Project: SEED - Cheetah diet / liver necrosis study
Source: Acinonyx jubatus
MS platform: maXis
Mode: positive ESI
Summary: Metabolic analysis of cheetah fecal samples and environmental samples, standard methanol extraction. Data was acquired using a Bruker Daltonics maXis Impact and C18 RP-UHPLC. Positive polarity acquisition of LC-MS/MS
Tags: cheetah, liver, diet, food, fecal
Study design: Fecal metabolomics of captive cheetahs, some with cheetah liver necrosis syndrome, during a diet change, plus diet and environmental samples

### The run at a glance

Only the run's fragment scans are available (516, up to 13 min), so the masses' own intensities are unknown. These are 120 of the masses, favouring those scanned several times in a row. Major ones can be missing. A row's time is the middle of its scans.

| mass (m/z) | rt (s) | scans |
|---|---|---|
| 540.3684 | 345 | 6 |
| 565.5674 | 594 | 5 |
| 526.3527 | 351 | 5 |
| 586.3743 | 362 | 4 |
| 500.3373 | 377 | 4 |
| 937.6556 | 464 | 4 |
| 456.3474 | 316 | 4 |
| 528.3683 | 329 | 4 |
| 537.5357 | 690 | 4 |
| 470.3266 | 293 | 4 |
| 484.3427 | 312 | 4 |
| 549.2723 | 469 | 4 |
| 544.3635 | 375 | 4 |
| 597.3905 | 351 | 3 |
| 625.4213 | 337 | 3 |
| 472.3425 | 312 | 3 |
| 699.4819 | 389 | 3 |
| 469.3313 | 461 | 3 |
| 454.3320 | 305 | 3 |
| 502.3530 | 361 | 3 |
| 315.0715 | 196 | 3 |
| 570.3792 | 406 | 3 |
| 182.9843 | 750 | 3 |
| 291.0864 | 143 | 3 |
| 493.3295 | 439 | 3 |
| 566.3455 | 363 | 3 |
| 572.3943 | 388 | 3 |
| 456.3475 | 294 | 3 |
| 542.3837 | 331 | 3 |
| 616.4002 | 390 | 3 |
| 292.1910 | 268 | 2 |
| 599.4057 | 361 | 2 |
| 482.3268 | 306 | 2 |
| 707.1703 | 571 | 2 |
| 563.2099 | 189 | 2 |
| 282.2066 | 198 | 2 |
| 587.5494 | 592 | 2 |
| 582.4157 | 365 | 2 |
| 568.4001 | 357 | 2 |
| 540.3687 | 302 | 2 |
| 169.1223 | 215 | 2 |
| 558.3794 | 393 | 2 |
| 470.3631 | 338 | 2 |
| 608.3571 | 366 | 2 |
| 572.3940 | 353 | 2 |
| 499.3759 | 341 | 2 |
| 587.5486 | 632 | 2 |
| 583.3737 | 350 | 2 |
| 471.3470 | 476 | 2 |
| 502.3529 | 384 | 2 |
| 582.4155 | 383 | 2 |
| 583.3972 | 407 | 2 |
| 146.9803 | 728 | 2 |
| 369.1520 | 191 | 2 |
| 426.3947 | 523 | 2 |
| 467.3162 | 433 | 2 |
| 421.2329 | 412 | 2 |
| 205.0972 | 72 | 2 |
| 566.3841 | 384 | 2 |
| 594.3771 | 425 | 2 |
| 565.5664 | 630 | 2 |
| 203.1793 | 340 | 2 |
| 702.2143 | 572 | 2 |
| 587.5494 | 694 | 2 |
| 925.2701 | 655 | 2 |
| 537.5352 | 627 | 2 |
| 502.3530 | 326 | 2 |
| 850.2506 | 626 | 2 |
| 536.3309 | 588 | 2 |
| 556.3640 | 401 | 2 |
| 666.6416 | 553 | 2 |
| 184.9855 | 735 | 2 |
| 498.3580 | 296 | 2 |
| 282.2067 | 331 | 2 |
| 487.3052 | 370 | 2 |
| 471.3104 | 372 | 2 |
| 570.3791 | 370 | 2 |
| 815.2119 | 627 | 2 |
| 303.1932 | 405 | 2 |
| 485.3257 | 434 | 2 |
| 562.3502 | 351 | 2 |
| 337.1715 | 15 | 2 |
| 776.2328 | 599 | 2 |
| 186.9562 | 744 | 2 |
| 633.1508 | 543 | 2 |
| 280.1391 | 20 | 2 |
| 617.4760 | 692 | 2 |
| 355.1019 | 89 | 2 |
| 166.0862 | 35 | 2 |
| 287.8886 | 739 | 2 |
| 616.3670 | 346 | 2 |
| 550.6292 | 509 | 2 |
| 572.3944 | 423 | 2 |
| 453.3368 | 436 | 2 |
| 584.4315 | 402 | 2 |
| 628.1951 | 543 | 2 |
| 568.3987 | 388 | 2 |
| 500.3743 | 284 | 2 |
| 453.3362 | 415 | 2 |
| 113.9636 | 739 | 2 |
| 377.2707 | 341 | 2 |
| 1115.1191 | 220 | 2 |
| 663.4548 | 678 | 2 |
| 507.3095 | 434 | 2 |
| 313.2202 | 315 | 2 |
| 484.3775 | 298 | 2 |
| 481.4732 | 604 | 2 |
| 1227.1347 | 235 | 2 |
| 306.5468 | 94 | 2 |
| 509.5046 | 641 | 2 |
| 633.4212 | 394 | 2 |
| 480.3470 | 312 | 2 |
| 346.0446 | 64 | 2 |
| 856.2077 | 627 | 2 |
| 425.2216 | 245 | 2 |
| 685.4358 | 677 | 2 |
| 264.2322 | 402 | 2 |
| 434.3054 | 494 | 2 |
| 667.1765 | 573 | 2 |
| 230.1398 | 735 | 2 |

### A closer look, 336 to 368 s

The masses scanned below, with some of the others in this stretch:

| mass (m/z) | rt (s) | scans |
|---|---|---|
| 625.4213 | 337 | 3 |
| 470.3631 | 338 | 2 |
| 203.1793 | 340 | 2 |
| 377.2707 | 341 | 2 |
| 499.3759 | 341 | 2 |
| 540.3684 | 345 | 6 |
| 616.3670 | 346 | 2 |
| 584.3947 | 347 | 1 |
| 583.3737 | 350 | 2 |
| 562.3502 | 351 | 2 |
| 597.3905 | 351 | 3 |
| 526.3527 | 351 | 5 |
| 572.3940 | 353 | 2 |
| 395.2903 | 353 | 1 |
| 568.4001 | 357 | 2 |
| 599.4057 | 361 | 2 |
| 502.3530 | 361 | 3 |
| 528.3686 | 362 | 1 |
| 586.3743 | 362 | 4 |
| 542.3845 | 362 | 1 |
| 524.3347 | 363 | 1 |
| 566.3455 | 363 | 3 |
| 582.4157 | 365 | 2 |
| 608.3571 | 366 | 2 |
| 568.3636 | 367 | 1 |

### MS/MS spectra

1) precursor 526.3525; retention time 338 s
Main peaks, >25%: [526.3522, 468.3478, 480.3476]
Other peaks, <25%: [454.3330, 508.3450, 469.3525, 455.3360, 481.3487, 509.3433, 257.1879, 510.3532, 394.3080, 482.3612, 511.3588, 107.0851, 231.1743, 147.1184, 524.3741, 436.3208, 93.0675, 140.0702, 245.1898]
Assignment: Ion formula probably C32H48NO5+.
Annotated peaks: 107.0851 C8H11+; 140.0702 C7H10NO2+; 231.1743 C16H23O+; 245.1898 C17H25O+; 394.3080 C24H42O4+•; 436.3208 C29H42NO2+ (C3H6O3 lost); 454.3330 C29H44NO3+ (C3H4O2 lost); 468.3478 C30H46NO3+ (C2H2O2 lost); 480.3476 C31H46NO3+ (CH2O2 lost); 482.3612 C31H48NO3+ (CO2 lost); 526.3522 precursor

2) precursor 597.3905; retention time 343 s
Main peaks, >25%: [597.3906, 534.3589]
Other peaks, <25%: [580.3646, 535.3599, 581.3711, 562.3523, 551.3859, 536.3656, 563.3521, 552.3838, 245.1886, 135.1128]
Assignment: Ion formula probably C35H53N2O6+.
Annotated peaks: 534.3589 C34H48NO4+ (CH5NO2 lost); 551.3859 C34H51N2O4+ (CH2O2 lost); 562.3523 C35H48NO5+ (H2O + NH3 lost); 580.3646 C35H50NO6+ (NH3 lost); 581.3711 C35H51NO6+•; 597.3906 precursor

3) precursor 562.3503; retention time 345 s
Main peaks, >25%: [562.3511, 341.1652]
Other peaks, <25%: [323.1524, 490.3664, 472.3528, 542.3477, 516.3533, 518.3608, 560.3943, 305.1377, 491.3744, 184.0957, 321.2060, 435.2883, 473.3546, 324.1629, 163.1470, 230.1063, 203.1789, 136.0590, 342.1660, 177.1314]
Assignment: Ion formula probably C33H49NNaO5+. Another ion of the same compound would help confirm this.

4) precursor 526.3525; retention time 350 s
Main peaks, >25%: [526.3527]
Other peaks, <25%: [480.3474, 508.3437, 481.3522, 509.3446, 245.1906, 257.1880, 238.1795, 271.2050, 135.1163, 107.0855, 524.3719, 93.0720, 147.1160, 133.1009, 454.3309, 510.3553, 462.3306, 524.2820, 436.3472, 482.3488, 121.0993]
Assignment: Ion C32H48NO5+, likely [M+H]+ of C32H47NO5; structure open.
Annotated peaks: 107.0855 C8H11+; 133.1009 C10H13+; 135.1163 C10H15+; 147.1160 C11H15+; 238.1795 C14H24NO2+; 245.1906 C17H25O+; 271.2050 C19H27O+; 454.3309 C29H44NO3+ (C3H4O2 lost); 480.3474 C31H46NO3+ (CH2O2 lost); 508.3437 C32H46NO4+ (H2O lost); 526.3527 precursor

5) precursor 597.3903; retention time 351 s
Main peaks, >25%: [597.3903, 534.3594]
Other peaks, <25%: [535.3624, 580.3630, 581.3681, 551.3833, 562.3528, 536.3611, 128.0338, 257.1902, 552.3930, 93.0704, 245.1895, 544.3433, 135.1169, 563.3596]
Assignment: Ion formula probably C35H53N2O6+.
Annotated peaks: 93.0704 C7H9+; 128.0338 C5H6NO3+; 245.1895 C17H25O+; 257.1902 C18H25O+; 534.3594 C34H48NO4+ (CH5NO2 lost); 551.3833 C34H51N2O4+ (CH2O2 lost); 562.3528 C35H48NO5+ (H2O + NH3 lost); 580.3630 C35H50NO6+ (NH3 lost); 597.3903 precursor

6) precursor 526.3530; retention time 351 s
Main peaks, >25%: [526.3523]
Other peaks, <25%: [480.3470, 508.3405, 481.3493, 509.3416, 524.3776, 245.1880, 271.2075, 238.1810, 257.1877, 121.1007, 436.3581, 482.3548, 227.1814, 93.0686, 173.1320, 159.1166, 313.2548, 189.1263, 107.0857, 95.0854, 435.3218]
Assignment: Ion C32H48NO5+, likely [M+H]+ of C32H47NO5; structure open.
Annotated peaks: 95.0854 C7H11+; 107.0857 C8H11+; 121.1007 C9H13+; 159.1166 C12H15+; 173.1320 C13H17+; 238.1810 C14H24NO2+; 436.3581 C30H46NO+ (C2H2O4 lost); 480.3470 C31H46NO3+ (CH2O2 lost); 508.3405 C32H46NO4+ (H2O lost); 526.3523 precursor

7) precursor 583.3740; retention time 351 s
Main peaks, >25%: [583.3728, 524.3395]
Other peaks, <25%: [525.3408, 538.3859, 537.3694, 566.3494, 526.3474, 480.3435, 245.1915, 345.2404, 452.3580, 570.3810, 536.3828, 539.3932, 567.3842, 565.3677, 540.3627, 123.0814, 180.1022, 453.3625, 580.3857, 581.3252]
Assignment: Losses from the precursor: NH3 to 566.3494, CH2O2 to 537.3694. No confident formula. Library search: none.

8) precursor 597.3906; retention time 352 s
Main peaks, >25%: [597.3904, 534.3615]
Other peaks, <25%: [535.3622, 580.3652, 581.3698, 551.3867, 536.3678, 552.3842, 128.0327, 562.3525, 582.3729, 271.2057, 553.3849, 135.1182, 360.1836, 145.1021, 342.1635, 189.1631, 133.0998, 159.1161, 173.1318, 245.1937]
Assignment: Losses from the precursor: NH3 to 580.3652, CH2O2 to 551.3867. No confident formula. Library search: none.

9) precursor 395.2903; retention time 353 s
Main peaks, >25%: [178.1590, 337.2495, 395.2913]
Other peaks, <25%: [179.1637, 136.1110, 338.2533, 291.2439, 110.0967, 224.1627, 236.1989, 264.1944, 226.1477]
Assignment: Ion formula probably C22H39N2O4+.
Annotated peaks: 110.0967 C7H12N+; 178.1590 C12H20N+; 291.2439 C18H31N2O+; 337.2495 C19H33N2O3+ (C3H6O lost); 395.2913 precursor

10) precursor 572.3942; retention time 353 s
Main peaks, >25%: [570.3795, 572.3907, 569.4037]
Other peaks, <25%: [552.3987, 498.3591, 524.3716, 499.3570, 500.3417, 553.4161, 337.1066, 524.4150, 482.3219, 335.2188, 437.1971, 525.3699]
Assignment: Tentative formulas, best first: C34H54NO6+ 0.30. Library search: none.

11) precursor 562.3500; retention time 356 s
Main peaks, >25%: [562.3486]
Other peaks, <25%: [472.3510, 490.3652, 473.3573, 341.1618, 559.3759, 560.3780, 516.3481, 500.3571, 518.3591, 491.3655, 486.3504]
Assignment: Ion formula probably C33H49NNaO5+. Another ion of the same compound would help confirm this.

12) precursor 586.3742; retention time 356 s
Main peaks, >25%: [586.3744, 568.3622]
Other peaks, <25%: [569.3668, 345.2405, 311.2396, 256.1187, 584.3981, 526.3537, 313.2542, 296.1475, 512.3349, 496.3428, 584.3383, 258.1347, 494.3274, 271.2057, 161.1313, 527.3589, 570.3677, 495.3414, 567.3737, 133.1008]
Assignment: Losses from the precursor: H2O to 568.3622, C2H4O2 to 526.3537. Low-mass fragments fit 133.1008 C10H13+. No confident formula. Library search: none.

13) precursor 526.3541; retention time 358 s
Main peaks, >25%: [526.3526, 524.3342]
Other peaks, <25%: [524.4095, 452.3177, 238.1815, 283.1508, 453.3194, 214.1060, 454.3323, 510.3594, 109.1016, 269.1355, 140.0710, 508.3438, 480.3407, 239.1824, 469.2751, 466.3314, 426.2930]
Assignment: Ion formula probably C32H48NO5+. A better scan would help confirm this.

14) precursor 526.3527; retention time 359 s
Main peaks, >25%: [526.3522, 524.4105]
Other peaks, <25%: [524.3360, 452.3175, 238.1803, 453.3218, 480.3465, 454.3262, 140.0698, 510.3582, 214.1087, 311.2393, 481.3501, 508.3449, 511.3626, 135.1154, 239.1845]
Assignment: The ion is C32H48NO5+. A better scan would help confirm this.

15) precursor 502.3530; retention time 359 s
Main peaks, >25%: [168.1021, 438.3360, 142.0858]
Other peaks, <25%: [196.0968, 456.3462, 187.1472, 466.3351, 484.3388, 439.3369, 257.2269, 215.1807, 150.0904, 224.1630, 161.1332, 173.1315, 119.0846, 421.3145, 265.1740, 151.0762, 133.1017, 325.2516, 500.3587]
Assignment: Ion C30H48NO5+, likely [M+H]+ of C30H47NO5; structure open.
Annotated peaks: 133.1017 C10H13+; 142.0858 C7H12NO2+; 151.0762 C9H11O2+; 161.1332 C12H17+; 168.1021 C9H14NO2+; 196.0968 C10H14NO3+; 257.2269 C19H29+; 325.2516 C23H33O+; 438.3360 C29H44NO2+ (CH2O2 + H2O lost); 456.3462 C29H46NO3+ (CH2O2 lost)

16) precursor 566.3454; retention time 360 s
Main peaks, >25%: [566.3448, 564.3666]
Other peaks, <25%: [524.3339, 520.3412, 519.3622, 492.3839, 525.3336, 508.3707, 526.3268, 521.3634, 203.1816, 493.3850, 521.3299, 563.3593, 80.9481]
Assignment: Losses from the precursor: C2H2O to 524.3339, CH2O2 to 520.3412. No confident formula. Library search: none.

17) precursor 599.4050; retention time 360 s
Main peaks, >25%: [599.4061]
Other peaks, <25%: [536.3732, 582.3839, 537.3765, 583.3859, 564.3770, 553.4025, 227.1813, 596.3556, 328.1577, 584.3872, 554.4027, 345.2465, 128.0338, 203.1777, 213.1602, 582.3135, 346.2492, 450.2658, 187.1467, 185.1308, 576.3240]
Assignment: Ion formula probably C35H55N2O6+.

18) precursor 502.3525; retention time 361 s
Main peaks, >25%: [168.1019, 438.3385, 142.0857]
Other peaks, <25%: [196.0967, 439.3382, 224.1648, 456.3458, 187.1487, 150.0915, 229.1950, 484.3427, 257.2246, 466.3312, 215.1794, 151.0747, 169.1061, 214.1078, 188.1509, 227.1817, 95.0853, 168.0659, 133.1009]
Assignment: The ion is C30H48NO5+.
Annotated peaks: 95.0853 C7H11+; 133.1009 C10H13+; 142.0857 C7H12NO2+; 150.0915 C9H12NO+; 151.0747 C9H11O2+; 168.0659 C8H10NO3+; 168.1019 C9H14NO2+; 187.1487 C14H19+; 196.0967 C10H14NO3+; 214.1078 C10H16NO4+; 215.1794 C16H23+; 224.1648 C13H22NO2+; 229.1950 C17H25+; 438.3385 C29H44NO2+ (CH2O2 + H2O lost); 456.3458 C29H46NO3+ (CH2O2 lost); 466.3312 C30H44NO3+ (2 H2O lost); 484.3427 C30H46NO4+ (H2O lost)

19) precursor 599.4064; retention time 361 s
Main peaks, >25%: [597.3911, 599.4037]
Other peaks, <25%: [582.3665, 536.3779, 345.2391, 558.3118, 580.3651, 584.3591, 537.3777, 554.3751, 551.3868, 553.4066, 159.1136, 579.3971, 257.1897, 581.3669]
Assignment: Ion formula probably C35H55N2O6+. A better scan would help confirm this.

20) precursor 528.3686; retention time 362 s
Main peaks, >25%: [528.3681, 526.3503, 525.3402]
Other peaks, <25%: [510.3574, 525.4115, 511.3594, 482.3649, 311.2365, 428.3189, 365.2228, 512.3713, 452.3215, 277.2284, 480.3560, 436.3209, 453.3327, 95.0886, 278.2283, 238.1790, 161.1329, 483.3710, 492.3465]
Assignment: Ion formula probably C32H50NO5+.

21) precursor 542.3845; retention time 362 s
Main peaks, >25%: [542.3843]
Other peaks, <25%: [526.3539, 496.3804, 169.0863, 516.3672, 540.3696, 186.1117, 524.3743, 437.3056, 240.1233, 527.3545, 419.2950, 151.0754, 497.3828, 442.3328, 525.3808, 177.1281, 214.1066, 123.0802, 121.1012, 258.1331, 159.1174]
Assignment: Ion formula probably C33H52NO5+.
Annotated peaks: 121.1012 C9H13+; 123.0802 C8H11O+; 151.0754 C9H11O2+; 159.1174 C12H15+; 169.0863 C9H13O3+; 177.1281 C12H17O+; 186.1117 C9H16NO3+; 214.1066 C10H16NO4+; 240.1233 C12H18NO4+; 258.1331 C12H20NO5+; 437.3056 C29H41O3+; 442.3328 C28H44NO3+; 496.3804 C32H50NO3+ (CH2O2 lost); 516.3672 C31H50NO5+ (C2H2 lost); 524.3743 C33H50NO4+ (H2O lost); 525.3808 C33H51NO4+•; 526.3539 C32H48NO5+ (CH4 lost); 542.3843 precursor

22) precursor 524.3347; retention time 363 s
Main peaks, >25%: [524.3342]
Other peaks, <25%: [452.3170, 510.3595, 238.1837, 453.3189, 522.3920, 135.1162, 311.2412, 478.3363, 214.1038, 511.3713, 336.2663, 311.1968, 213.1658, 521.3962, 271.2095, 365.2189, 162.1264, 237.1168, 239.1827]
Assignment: Comes out with scan 15, and the two masses fit one molecule, C30H47NO5, as [M+H]+ there and [M+Na]+ here. That would make the ion C30H47NNaO5+.

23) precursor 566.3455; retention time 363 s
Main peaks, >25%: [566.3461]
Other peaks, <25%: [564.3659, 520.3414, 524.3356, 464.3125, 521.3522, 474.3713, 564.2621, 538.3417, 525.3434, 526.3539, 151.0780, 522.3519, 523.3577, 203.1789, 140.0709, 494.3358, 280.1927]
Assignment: Losses from the precursor: C2H2O to 524.3356, CH2O2 to 520.3414. No confident formula. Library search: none.

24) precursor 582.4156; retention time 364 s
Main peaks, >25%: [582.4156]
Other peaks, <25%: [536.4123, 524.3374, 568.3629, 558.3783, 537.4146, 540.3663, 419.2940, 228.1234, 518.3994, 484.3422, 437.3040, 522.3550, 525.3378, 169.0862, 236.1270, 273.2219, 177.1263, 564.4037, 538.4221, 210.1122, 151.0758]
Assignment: Losses from the precursor: CH2O2 to 536.4123, CH2O2 + H2O to 518.3994. Low-mass fragments fit 151.0758 C9H11O2+. No confident formula. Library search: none.

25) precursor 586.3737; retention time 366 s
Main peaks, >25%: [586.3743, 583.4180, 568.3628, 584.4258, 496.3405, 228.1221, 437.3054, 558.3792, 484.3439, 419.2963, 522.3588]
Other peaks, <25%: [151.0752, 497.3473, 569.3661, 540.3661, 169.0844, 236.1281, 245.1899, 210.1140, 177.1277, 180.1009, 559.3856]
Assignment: Ion formula probably C34H52NO7+.
Annotated peaks: 151.0752 C9H11O2+; 177.1277 C12H17O+; 236.1281 C13H18NO3+; 245.1899 C17H25O+; 419.2963 C29H39O2+; 437.3054 C29H41O3+; 484.3439 C30H46NO4+; 497.3473 C28H49O7+ (C6H3N lost); 522.3588 C33H48NO4+ (CH2O2 + H2O lost); 558.3792 C33H52NO6+ (CO lost); 568.3628 C34H50NO6+ (H2O lost); 586.3743 precursor

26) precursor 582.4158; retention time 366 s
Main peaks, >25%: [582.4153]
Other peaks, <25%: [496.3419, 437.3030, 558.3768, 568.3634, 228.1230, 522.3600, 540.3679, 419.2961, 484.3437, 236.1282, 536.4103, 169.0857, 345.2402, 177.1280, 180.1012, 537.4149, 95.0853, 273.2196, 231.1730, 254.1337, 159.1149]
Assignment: Losses from the precursor: C3H6 to 540.3679, CH2O2 to 536.4103. Low-mass fragments fit 95.0853 C7H11+. No confident formula. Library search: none.

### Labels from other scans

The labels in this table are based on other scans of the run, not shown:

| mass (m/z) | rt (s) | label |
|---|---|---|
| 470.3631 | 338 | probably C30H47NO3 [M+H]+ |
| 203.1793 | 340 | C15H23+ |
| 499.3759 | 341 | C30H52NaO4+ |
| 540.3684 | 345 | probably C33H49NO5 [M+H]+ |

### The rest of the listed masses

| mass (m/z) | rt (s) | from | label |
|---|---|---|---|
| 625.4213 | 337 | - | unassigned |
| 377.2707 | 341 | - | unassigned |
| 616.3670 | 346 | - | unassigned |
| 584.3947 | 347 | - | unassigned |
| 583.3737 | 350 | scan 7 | unassigned |
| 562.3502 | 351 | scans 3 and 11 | tentatively C33H49NNaO5+ |
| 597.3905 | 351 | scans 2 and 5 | tentatively C35H53N2O6+ |
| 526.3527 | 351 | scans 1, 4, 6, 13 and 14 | probably C32H47NO5 [M+H]+ |
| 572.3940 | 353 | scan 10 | unassigned |
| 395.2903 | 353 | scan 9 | tentatively C22H39N2O4+ |
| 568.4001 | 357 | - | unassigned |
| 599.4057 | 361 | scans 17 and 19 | tentatively C35H55N2O6+ |
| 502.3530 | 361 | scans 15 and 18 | probably C30H47NO5 [M+H]+ |
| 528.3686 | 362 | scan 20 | tentatively C32H50NO5+ |
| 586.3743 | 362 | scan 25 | tentatively C34H52NO7+ |
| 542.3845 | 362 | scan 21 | tentatively C33H52NO5+ |
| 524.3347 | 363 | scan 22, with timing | probably [M+Na]+ of the molecule that gives 502.3530 (C30H47NO5) |
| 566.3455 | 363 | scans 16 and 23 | unassigned |
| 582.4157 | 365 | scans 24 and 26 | unassigned |
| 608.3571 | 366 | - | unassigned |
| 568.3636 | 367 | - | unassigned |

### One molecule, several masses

- At 361 s, 2 masses probably come from one molecule, C30H47NO5: 502.3530 [M+H]+ and 524.3347 [M+Na]+.